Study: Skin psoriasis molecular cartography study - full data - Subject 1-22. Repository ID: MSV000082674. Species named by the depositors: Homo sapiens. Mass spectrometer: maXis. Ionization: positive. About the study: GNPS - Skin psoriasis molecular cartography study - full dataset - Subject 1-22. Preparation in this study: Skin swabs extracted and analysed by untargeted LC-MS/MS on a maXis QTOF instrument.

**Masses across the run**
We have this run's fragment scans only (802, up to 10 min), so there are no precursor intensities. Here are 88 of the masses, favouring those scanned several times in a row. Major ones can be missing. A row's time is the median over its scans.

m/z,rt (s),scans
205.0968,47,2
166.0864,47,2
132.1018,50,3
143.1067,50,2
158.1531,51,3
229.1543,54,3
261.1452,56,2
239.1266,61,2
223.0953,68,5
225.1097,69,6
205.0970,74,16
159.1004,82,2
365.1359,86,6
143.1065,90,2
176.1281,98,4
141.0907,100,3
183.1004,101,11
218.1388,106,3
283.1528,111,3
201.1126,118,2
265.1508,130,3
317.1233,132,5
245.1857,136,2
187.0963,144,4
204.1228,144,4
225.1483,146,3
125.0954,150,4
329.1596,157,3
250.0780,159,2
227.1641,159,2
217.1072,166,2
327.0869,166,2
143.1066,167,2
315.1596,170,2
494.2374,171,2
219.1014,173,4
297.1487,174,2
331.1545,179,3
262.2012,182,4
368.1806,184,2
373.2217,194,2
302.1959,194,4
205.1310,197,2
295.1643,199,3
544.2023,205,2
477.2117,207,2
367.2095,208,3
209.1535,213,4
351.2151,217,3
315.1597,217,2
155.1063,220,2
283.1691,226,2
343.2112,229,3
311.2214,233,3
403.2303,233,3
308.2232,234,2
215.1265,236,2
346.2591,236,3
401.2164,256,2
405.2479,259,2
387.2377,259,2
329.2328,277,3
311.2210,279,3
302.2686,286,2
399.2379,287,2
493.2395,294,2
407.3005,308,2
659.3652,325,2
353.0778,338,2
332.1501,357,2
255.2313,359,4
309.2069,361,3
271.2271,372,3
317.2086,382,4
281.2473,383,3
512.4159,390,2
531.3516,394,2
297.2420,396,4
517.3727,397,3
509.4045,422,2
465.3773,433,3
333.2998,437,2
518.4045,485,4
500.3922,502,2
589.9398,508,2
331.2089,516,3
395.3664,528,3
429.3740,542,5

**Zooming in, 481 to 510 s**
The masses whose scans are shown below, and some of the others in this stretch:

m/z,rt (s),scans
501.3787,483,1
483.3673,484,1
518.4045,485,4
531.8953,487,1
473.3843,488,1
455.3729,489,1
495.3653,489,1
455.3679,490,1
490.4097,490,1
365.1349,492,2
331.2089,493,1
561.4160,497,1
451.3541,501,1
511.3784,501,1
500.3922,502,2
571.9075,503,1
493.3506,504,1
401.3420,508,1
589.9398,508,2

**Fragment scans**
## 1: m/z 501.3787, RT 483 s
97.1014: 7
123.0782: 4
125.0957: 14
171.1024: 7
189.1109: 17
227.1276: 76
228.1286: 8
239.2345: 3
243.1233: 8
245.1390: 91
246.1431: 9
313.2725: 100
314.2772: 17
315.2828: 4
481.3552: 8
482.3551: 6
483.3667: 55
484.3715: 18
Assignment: Ion formula probably C28H53O7+.
Peaks:
  97.1014: C7H13+
  125.0957: C8H13O+
  171.1024: C9H15O3+
  189.1109: C9H17O4+
  227.1276: C12H19O4+
  243.1233: C12H19O5+
  245.1390: C12H21O5+
  313.2725: C19H37O3+
  483.3667: C28H51O6+ loss of H2O

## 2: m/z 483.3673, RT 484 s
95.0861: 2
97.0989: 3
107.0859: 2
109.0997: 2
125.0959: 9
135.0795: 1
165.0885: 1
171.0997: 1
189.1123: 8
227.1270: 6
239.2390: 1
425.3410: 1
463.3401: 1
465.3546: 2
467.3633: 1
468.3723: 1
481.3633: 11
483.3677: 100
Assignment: Ion formula C28H51O6+; adduct and structure open. May be an in-source fragment. Confidence 0.90.
Peaks:
  95.0861: C7H11+
  107.0859: C8H11+
  109.0997: C8H13+
  125.0959: C8H13O+
  135.0795: C9H11O+
  189.1123: C9H17O4+
  227.1270: C12H19O4+
  465.3546: C28H49O5+ loss of H2O

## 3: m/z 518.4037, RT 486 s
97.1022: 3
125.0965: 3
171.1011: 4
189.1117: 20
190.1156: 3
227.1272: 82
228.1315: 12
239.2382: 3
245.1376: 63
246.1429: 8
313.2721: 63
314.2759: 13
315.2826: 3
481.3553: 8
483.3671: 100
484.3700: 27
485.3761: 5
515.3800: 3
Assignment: Ion formula probably C28H56NO7+.
Peaks:
  171.1011: C9H15O3+
  189.1117: C9H17O4+
  227.1272: C12H19O4+
  245.1376: C12H21O5+
  313.2721: C19H37O3+
  483.3671: C28H51O6+ loss of H2O + NH3

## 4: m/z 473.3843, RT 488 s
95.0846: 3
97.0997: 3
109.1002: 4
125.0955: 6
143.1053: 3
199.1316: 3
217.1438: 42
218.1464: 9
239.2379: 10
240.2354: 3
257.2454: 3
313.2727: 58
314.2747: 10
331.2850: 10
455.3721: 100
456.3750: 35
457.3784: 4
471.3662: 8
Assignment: Ion formula probably C27H53O6+.
Peaks:
  125.0955: C8H13O+
  217.1438: C11H21O4+
  239.2379: C16H31O+
  313.2727: C19H37O3+
  331.2850: C19H39O4+
  455.3721: C27H51O5+ loss of H2O

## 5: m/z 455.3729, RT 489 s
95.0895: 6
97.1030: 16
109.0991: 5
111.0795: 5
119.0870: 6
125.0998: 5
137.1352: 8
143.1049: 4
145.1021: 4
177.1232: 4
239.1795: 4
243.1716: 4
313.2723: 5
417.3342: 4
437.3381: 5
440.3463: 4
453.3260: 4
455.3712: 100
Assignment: Ion formula C27H51O5+; adduct and structure open. This ion alone may not settle the call.

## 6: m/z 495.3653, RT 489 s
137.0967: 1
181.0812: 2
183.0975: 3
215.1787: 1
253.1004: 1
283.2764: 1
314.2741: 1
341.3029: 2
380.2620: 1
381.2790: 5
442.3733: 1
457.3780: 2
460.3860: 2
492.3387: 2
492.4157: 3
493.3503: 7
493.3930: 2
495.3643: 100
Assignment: Ion formula C27H52NaO6+; adduct and structure open. This ion alone may not settle the call.

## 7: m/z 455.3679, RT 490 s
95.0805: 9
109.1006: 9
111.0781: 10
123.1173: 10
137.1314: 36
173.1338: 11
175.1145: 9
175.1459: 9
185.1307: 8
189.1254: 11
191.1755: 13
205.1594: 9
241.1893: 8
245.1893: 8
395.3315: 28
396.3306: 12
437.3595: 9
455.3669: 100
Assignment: Low-mass fragments fit 123.1173 C9H15+, 109.1006 C8H13+. Ranked ion formulas (unconfirmed): C26H51N2O2S+ 0.13.

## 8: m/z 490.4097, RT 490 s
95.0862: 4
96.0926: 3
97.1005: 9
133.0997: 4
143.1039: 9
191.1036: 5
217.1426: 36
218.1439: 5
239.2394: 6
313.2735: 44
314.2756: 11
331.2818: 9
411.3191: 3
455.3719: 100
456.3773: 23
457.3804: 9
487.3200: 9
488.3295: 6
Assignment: Ion formula probably C27H56NO6+.
Peaks:
  95.0862: C7H11+
  97.1005: C7H13+
  217.1426: C11H21O4+
  313.2735: C19H37O3+
  331.2818: C19H39O4+
  455.3719: C27H51O5+ loss of H2O + NH3

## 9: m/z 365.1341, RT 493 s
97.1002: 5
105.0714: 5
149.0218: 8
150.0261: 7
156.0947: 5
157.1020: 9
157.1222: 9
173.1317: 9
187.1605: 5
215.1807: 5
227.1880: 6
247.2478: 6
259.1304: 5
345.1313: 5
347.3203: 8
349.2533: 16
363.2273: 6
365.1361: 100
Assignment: Low-mass fragments fit 173.1317 C13H17+, 157.1020 C12H13+, 97.1002 C7H13+.

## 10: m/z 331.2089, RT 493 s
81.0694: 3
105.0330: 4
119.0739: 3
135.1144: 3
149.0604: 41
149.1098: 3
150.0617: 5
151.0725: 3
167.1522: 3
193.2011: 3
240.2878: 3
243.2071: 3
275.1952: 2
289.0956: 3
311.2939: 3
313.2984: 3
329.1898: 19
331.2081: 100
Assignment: Low-mass fragments fit 81.0694 C6H9+.

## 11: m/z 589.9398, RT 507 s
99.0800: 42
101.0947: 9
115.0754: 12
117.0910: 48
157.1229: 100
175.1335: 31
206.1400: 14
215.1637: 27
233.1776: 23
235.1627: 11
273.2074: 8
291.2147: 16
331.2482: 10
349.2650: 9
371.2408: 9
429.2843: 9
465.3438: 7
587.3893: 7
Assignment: Low-mass fragments fit 157.1229 C9H17O2+.

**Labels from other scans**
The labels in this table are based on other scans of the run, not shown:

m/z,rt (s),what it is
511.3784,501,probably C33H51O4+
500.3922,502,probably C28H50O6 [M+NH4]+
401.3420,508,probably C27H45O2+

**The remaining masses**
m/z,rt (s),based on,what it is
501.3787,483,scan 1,tentatively C28H53O7+
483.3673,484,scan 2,probably C28H51O6+
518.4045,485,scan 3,tentatively C28H56NO7+
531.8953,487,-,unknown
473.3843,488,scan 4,tentatively C27H53O6+
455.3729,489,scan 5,probably C27H51O5+
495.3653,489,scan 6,probably C27H52NaO6+
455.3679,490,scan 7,unknown
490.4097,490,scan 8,tentatively C27H56NO6+
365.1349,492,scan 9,unknown
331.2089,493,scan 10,unknown
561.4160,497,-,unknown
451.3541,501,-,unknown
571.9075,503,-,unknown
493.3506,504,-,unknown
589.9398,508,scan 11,unknown